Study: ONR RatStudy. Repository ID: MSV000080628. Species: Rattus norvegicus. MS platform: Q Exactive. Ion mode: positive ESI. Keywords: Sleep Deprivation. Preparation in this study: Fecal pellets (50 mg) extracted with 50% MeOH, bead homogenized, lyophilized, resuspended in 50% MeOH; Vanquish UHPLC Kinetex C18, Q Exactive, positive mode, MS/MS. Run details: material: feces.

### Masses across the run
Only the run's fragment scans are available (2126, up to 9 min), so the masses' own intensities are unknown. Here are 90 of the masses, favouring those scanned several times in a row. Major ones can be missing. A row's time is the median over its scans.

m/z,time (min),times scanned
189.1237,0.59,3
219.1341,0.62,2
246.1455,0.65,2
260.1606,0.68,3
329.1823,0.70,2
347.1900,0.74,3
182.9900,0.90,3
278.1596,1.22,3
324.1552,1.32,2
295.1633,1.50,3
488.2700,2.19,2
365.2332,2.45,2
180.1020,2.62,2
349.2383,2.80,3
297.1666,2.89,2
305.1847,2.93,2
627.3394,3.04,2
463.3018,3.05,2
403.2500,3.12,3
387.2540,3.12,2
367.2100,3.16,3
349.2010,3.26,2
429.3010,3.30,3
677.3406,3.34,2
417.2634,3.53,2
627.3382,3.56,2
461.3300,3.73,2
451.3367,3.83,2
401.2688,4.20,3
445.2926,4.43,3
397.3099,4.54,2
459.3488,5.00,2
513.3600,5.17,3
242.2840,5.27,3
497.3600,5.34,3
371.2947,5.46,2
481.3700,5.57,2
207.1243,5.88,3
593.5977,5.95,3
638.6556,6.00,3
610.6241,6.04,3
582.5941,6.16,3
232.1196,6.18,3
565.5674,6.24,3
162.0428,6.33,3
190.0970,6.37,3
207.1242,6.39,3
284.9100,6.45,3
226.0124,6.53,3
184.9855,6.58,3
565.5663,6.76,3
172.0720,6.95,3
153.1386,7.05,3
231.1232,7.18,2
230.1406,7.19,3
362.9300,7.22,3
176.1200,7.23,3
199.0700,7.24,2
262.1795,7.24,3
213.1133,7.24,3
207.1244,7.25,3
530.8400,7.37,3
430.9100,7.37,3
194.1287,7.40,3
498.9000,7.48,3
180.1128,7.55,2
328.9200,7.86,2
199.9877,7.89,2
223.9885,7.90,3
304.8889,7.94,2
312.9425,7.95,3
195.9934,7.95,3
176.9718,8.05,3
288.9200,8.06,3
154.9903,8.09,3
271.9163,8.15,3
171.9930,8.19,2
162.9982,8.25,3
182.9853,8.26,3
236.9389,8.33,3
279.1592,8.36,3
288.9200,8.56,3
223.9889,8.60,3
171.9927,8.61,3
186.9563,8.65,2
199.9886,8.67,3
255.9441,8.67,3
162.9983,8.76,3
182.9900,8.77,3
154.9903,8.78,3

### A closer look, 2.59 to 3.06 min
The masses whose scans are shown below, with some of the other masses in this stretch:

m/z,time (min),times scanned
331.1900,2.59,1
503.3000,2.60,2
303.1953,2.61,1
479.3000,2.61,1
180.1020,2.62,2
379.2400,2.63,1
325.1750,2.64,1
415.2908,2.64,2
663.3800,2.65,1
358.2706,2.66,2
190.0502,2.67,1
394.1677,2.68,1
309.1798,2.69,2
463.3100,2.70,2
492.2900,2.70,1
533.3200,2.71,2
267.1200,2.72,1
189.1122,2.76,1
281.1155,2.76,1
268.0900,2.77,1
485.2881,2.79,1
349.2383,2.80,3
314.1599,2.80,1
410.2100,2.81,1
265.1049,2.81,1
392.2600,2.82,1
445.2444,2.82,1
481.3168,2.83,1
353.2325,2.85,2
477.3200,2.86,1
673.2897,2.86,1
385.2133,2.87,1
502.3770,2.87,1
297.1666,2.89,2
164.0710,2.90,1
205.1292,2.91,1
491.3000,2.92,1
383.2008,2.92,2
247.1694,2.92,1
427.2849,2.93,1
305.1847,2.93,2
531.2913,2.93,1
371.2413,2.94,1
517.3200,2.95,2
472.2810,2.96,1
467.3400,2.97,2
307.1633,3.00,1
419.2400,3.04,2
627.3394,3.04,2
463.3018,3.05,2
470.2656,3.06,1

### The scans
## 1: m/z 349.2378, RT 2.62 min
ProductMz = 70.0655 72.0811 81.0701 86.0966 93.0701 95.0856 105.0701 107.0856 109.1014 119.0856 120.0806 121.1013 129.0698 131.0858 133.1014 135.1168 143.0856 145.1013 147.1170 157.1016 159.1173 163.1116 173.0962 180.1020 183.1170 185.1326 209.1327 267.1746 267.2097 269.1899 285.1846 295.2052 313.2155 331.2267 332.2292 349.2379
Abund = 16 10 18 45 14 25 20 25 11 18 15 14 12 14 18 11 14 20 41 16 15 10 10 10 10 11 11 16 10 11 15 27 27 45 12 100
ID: Mass differences fit H2O to 331.2267, 2 H2O to 313.2155, 3 H2O to 295.2052. Fragments with one fitting formula: 159.1173 C12H15+, 157.1016 C12H13+, 147.1170 C11H15+, 145.1013 C11H13+, 143.0856 C11H11+, 135.1168 C10H15+, 133.1014 C10H13+, 131.0858 C10H11+, 129.0698 C10H9+, 121.1013 C9H13+, 120.0806 C8H10N+, 119.0856 C9H11+, 109.1014 C8H13+, 107.0856 C8H11+, 105.0701 C8H9+, 95.0856 C7H11+, 93.0701 C7H9+, 86.0966 C5H12N+, 81.0701 C6H9+, 72.0811 C4H10N+, 70.0655 C4H8N+. Often a marker: 120.0806 (phenylalanine immonium), 86.0966 (leucine or isoleucine immonium), 70.0655 (proline immonium); isomers are possible.

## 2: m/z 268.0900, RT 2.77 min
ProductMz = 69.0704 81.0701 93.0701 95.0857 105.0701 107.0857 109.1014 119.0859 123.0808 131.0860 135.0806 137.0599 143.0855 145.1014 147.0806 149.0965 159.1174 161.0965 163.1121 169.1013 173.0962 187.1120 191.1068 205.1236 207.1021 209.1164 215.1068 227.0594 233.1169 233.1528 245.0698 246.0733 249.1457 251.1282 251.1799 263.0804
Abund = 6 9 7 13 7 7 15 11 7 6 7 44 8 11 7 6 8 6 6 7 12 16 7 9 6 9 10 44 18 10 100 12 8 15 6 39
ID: Not annotated.

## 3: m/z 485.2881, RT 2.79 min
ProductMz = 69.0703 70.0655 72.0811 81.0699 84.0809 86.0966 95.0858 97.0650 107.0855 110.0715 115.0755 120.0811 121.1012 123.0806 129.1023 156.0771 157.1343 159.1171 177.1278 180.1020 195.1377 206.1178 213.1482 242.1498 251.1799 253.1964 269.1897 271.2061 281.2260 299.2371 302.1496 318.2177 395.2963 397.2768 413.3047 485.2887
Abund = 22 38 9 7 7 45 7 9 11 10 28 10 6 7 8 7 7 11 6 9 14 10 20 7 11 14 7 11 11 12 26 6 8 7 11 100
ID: Fragments with one fitting formula: 159.1171 C12H15+, 157.1343 C8H17N2O+, 121.1012 C9H13+, 120.0811 C8H10N+, 107.0855 C8H11+, 95.0858 C7H11+, 86.0966 C5H12N+, 84.0809 C5H10N+, 81.0699 C6H9+, 72.0811 C4H10N+, 70.0655 C4H8N+, 69.0703 C5H9+. Often a marker: 120.0811 (phenylalanine immonium), 86.0966 (leucine or isoleucine immonium), 84.0809 (lysine or pipecolate immonium); isomers are possible.

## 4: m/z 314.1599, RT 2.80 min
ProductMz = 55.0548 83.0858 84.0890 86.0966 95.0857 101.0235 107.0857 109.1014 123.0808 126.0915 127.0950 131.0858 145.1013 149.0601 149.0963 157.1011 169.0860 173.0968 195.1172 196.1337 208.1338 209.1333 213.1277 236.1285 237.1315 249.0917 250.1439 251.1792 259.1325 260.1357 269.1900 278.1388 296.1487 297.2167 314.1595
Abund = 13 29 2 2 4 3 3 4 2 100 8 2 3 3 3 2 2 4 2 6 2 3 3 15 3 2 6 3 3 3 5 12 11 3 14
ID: Ion formula C15H24NO6+; adduct and structure open. This scan alone may not settle the call.
Peak assignments:
m/z 314.1595 precursor
m/z 296.1487 C15H22NO5+ (loss of H2O)
m/z 278.1388 C15H20NO4+ (loss of 2 H2O)
m/z 250.1439 C14H20NO3+ (loss of CH2O2 + H2O)
m/z 236.1285 C13H18NO3+ (loss of C2H6O3)
m/z 196.1337 C11H18NO2+
m/z 126.0915 C7H12NO+
m/z 83.0858 C6H11+
m/z 55.0548 C4H7+

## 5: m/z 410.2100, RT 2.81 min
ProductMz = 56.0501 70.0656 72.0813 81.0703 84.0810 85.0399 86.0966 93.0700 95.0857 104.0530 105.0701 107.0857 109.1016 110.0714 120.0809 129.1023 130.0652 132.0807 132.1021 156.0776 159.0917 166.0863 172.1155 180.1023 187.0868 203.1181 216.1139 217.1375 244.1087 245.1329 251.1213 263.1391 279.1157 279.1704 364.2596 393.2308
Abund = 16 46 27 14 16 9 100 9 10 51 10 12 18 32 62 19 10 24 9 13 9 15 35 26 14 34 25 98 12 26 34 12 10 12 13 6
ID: [M+H]+ of C20H31N3O4S; a weak lead is Met-Leu-Phe acetate salt, CSCCC(N)C(=O)NC(CC(C)C)C(=O)NC(Cc1ccccc1)C(=O)O or something close to it.
Peak assignments:
m/z 279.1704 C15H23N2O3+
m/z 279.1157 C14H19N2O2S+
m/z 263.1391 C14H19N2O3+
m/z 251.1213 C13H19N2OS+
m/z 244.1087 C13H14N3O2+
m/z 217.1375 C10H21N2OS+
m/z 216.1139 C12H14N3O+
m/z 203.1181 C12H15N2O+
m/z 187.0868 C11H11N2O+
m/z 180.1023 C10H14NO2+
m/z 172.1155 C9H18NS+
m/z 166.0863 C9H12NO2+
m/z 159.0917 C10H11N2+
m/z 156.0776 C6H10N3O2+
m/z 132.1021 C6H14NO2+
m/z 132.0807 C9H10N+
m/z 130.0652 C9H8N+
m/z 129.1023 C6H13N2O+
m/z 120.0809 C8H10N+
m/z 110.0714 C5H8N3+
m/z 109.1016 C8H13+
m/z 107.0857 C8H11+
m/z 105.0701 C8H9+
m/z 104.0530 C4H10NS+
m/z 95.0857 C7H11+
m/z 93.0700 C7H9+
m/z 86.0966 C5H12N+
m/z 85.0399 C3H5N2O+
m/z 84.0810 C5H10N+
m/z 81.0703 C6H9+
m/z 72.0813 C4H10N+
m/z 70.0656 C4H8N+
m/z 56.0501 C3H6N+

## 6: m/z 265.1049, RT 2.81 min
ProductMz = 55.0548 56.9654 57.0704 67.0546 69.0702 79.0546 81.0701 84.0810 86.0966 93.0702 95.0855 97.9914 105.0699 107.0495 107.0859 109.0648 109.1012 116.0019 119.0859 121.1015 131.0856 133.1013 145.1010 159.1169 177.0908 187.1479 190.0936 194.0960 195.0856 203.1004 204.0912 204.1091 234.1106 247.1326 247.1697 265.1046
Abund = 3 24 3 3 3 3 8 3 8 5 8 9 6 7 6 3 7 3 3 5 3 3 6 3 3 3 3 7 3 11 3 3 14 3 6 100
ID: Fragments with one fitting formula: 145.1010 C11H13+, 133.1013 C10H13+, 121.1015 C9H13+, 119.0859 C9H11+, 109.1012 C8H13+, 107.0859 C8H11+, 105.0699 C8H9+, 95.0855 C7H11+, 93.0702 C7H9+, 86.0966 C5H12N+, 84.0810 C5H10N+, 81.0701 C6H9+, 79.0546 C6H7+, 69.0702 C5H9+, 67.0546 C5H7+, 57.0704 C4H9+, 55.0548 C4H7+. Often a marker: 86.0966 (leucine or isoleucine immonium); isomers are possible.

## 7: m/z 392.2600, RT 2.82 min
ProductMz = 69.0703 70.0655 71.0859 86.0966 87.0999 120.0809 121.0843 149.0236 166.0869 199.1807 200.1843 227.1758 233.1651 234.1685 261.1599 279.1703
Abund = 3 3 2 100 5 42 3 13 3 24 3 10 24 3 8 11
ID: Fragments with one fitting formula: 120.0809 C8H10N+, 86.0966 C5H12N+. Often a marker: 120.0809 (phenylalanine immonium), 86.0966 (leucine or isoleucine immonium); isomers are possible.

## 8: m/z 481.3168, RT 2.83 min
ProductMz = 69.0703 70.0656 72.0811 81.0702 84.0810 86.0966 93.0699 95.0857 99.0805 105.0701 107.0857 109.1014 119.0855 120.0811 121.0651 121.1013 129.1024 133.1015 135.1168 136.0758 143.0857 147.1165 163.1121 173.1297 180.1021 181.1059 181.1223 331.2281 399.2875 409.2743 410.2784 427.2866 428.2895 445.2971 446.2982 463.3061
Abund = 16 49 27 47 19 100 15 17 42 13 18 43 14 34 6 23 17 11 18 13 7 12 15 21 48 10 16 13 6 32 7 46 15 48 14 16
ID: Candidate ion formulas, none certain: C28H41N4O3+ 0.25. Mass differences fit H2O to 463.3061, 2 H2O to 445.2971, 3 H2O to 427.2866. Fragments with one fitting formula: 147.1165 C11H15+, 143.0857 C11H11+, 135.1168 C10H15+, 133.1015 C10H13+, 121.1013 C9H13+, 120.0811 C8H10N+, 119.0855 C9H11+, 109.1014 C8H13+, 107.0857 C8H11+, 105.0701 C8H9+, 95.0857 C7H11+, 93.0699 C7H9+, 86.0966 C5H12N+, 84.0810 C5H10N+, 81.0702 C6H9+, 72.0811 C4H10N+, 70.0656 C4H8N+, 69.0703 C5H9+. Often a marker: 120.0811 (phenylalanine immonium), 86.0966 (leucine or isoleucine immonium), 84.0810 (lysine or pipecolate immonium); isomers are possible.

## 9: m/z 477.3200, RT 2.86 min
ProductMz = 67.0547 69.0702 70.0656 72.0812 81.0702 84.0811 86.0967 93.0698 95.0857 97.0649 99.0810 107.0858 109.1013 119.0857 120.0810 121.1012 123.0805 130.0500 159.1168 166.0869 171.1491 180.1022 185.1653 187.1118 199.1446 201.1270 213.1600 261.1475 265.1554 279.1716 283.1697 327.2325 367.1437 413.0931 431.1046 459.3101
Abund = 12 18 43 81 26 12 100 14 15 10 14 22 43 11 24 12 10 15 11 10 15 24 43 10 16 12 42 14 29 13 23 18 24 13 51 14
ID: Mass differences fit H2O to 459.3101. Fragments with one fitting formula: 159.1168 C12H15+, 130.0500 C5H8NO3+, 121.1012 C9H13+, 120.0810 C8H10N+, 119.0857 C9H11+, 109.1013 C8H13+, 107.0858 C8H11+, 99.0810 C6H11O+, 95.0857 C7H11+, 93.0698 C7H9+, 86.0967 C5H12N+, 84.0811 C5H10N+, 81.0702 C6H9+, 72.0812 C4H10N+, 70.0656 C4H8N+, 69.0702 C5H9+, 67.0547 C5H7+. Often a marker: 120.0810 (phenylalanine immonium), 86.0967 (leucine or isoleucine immonium), 70.0656 (proline immonium); isomers are possible.

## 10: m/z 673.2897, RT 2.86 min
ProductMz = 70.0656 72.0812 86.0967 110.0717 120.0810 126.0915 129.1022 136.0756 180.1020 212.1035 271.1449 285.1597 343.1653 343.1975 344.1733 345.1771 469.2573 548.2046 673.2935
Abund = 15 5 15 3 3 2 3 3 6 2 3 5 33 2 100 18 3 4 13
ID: Fragments with one fitting formula: 86.0967 C5H12N+, 72.0812 C4H10N+, 70.0656 C4H8N+. Often a marker: 70.0656 (proline immonium); isomers are possible.

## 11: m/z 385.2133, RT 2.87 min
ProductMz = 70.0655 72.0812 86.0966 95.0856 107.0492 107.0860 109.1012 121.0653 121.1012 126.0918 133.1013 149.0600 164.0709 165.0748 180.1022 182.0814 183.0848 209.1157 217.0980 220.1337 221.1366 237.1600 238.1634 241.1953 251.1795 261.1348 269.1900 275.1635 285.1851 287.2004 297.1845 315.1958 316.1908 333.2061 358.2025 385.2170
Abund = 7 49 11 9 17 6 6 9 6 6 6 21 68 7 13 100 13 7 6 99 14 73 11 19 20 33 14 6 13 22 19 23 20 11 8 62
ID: Candidate ion formulas, none certain: C22H29N2O4+ 0.21. Fragments with one fitting formula: 133.1013 C10H13+, 126.0918 C7H12NO+, 121.1012 C9H13+, 121.0653 C8H9O+, 109.1012 C8H13+, 107.0860 C8H11+, 95.0856 C7H11+, 86.0966 C5H12N+, 72.0812 C4H10N+, 70.0655 C4H8N+.

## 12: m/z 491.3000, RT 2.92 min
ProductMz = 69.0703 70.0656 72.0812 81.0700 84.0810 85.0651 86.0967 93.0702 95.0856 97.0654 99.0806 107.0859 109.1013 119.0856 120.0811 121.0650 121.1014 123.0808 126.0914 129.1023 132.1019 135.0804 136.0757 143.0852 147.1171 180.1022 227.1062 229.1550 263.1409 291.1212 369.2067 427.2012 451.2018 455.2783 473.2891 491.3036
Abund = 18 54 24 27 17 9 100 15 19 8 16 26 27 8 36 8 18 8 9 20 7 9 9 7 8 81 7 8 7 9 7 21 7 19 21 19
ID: Mass differences fit H2O to 473.2891, 2 H2O to 455.2783. Fragments with one fitting formula: 147.1171 C11H15+, 143.0852 C11H11+, 121.1014 C9H13+, 120.0811 C8H10N+, 119.0856 C9H11+, 109.1013 C8H13+, 107.0859 C8H11+, 97.0654 C6H9O+, 95.0856 C7H11+, 93.0702 C7H9+, 86.0967 C5H12N+, 84.0810 C5H10N+, 81.0700 C6H9+, 72.0812 C4H10N+, 70.0656 C4H8N+, 69.0703 C5H9+. Often a marker: 120.0811 (phenylalanine immonium), 86.0967 (leucine or isoleucine immonium), 84.0810 (lysine or pipecolate immonium); isomers are possible.

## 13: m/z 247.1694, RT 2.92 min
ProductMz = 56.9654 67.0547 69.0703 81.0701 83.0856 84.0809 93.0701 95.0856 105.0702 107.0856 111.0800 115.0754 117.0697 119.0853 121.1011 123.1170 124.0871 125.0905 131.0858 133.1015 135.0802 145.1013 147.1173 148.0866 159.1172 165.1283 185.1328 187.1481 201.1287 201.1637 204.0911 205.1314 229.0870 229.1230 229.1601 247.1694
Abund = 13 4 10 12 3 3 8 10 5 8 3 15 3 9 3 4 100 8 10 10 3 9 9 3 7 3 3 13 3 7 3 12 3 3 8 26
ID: Ion formula C16H23O2+; adduct and structure open.

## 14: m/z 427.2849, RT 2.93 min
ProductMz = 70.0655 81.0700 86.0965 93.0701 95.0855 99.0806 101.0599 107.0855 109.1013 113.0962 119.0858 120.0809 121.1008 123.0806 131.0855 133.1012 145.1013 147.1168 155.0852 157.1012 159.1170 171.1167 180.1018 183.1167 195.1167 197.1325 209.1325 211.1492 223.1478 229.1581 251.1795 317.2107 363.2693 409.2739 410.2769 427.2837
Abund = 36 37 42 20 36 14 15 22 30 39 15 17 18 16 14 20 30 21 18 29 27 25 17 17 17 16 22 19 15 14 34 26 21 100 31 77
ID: Mass differences fit H2O to 409.2739, CH2O2 + H2O to 363.2693. Fragments with one fitting formula: 171.1167 C13H15+, 159.1170 C12H15+, 157.1012 C12H13+, 155.0852 C12H11+, 147.1168 C11H15+, 145.1013 C11H13+, 133.1012 C10H13+, 131.0855 C10H11+, 121.1008 C9H13+, 120.0809 C8H10N+, 119.0858 C9H11+, 109.1013 C8H13+, 107.0855 C8H11+, 95.0855 C7H11+, 93.0701 C7H9+, 86.0965 C5H12N+, 81.0700 C6H9+, 70.0655 C4H8N+. Often a marker: 120.0809 (phenylalanine immonium), 86.0965 (leucine or isoleucine immonium), 70.0655 (proline immonium); isomers are possible.

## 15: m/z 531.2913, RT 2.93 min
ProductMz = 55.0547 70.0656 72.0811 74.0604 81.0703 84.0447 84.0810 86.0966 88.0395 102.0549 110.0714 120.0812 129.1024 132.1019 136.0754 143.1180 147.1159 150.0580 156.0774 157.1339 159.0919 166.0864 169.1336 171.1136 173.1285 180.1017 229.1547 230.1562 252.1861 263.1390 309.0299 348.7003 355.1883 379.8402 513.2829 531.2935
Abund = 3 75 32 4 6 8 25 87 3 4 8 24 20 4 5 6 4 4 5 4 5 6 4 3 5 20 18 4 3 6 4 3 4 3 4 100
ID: Candidate ion formulas, none certain: C25H43N2O10+ 0.65. If right, neutral C25H42N2O10, [M+H]+. If C25H43N2O10+: assigned product ions: 513.2829 C25H41N2O9+, 263.1390 C14H19N2O3+, 229.1547 C11H21N2O3+, 180.1017 C10H14NO2+, 173.1285 C8H17N2O2+, 169.1336 C9H17N2O+, 166.0864 C9H12NO2+, 159.0919 C10H11N2+, 157.1339 C8H17N2O+, 147.1159 C11H15+, 143.1180 C7H15N2O+, 136.0754 C8H10NO+, 132.1019 C6H14NO2+, 129.1024 C6H13N2O+, 120.0812 C8H10N+, 102.0549 C4H8NO2+, 86.0966 C5H12N+, 84.0810 C5H10N+, 84.0447 C4H6NO+, 81.0703 C6H9+, 74.0604 C3H8NO+, 72.0811 C4H10N+, 70.0656 C4H8N+.

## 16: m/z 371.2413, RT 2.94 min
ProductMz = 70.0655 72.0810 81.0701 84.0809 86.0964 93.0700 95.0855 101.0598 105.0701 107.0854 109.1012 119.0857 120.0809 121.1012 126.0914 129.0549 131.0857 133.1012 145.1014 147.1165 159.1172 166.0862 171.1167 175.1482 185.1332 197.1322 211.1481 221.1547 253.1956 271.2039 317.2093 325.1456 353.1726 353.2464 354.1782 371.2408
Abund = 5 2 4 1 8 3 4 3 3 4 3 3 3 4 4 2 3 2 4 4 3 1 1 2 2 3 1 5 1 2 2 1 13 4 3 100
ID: Mass differences fit 3 H2O to 317.2093. Fragments with one fitting formula: 171.1167 C13H15+, 159.1172 C12H15+, 147.1165 C11H15+, 145.1014 C11H13+, 133.1012 C10H13+, 131.0857 C10H11+, 121.1012 C9H13+, 120.0809 C8H10N+, 119.0857 C9H11+, 109.1012 C8H13+, 107.0854 C8H11+, 105.0701 C8H9+, 95.0855 C7H11+, 93.0700 C7H9+, 86.0964 C5H12N+, 84.0809 C5H10N+, 81.0701 C6H9+, 72.0810 C4H10N+, 70.0655 C4H8N+. Often a marker: 120.0809 (phenylalanine immonium), 86.0964 (leucine or isoleucine immonium), 70.0655 (proline immonium); isomers are possible.

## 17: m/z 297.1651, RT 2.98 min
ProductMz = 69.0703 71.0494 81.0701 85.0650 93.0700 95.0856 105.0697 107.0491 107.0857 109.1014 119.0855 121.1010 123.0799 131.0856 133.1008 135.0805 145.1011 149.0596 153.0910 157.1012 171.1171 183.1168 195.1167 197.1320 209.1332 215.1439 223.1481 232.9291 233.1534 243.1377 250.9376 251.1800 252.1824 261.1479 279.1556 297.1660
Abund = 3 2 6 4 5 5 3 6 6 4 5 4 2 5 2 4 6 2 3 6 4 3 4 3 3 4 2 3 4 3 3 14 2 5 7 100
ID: Mass differences fit H2O to 279.1556. Fragments with one fitting formula: 157.1012 C12H13+, 145.1011 C11H13+, 133.1008 C10H13+, 131.0856 C10H11+, 121.1010 C9H13+, 119.0855 C9H11+, 109.1014 C8H13+, 107.0857 C8H11+, 105.0697 C8H9+, 95.0856 C7H11+, 93.0700 C7H9+, 81.0701 C6H9+, 69.0703 C5H9+.

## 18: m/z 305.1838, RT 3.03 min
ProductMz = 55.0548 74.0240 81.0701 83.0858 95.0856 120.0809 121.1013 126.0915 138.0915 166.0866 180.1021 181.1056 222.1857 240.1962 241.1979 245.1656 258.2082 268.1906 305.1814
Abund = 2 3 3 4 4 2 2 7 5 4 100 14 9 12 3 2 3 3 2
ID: Best ion formula, uncertain: C17H25N2O3+. This scan alone may not settle the call.
Peak assignments:
m/z 222.1857 C14H24NO+ (loss of C3HNO2)
m/z 180.1021 C10H14NO2+
m/z 166.0866 C9H12NO2+
m/z 138.0915 C8H12NO+
m/z 126.0915 C7H12NO+
m/z 95.0856 C7H11+
m/z 83.0858 C6H11+

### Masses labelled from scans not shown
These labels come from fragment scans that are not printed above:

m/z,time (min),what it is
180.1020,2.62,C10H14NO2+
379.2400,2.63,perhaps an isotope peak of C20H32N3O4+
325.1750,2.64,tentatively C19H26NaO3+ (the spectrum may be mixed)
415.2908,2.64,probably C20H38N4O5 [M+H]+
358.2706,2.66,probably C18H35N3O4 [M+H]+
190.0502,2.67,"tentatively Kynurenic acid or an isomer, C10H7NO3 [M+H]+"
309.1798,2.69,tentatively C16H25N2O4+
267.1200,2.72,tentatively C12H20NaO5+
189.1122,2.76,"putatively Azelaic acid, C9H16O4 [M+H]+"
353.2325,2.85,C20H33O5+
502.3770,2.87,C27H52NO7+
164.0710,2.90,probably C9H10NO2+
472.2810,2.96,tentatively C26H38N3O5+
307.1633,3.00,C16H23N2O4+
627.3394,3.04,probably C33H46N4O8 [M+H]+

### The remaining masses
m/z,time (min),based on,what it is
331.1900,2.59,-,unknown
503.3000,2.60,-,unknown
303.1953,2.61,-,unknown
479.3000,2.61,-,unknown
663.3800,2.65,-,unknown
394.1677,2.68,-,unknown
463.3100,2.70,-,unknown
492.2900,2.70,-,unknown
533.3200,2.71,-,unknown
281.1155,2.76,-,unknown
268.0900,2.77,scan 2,unknown
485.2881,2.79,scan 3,unknown
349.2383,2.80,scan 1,unknown
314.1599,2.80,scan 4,probably C15H24NO6+
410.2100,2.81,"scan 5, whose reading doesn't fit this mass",unknown
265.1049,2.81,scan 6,unknown
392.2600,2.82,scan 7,unknown
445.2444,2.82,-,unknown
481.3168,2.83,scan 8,unknown
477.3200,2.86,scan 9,unknown
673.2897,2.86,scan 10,unknown
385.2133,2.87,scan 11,unknown
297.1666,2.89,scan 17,unknown
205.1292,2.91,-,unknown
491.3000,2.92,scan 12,unknown
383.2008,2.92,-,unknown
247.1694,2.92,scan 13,probably C16H23O2+
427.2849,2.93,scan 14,unknown
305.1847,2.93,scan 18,tentatively C17H25N2O3+
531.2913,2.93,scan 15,unknown
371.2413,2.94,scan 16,unknown
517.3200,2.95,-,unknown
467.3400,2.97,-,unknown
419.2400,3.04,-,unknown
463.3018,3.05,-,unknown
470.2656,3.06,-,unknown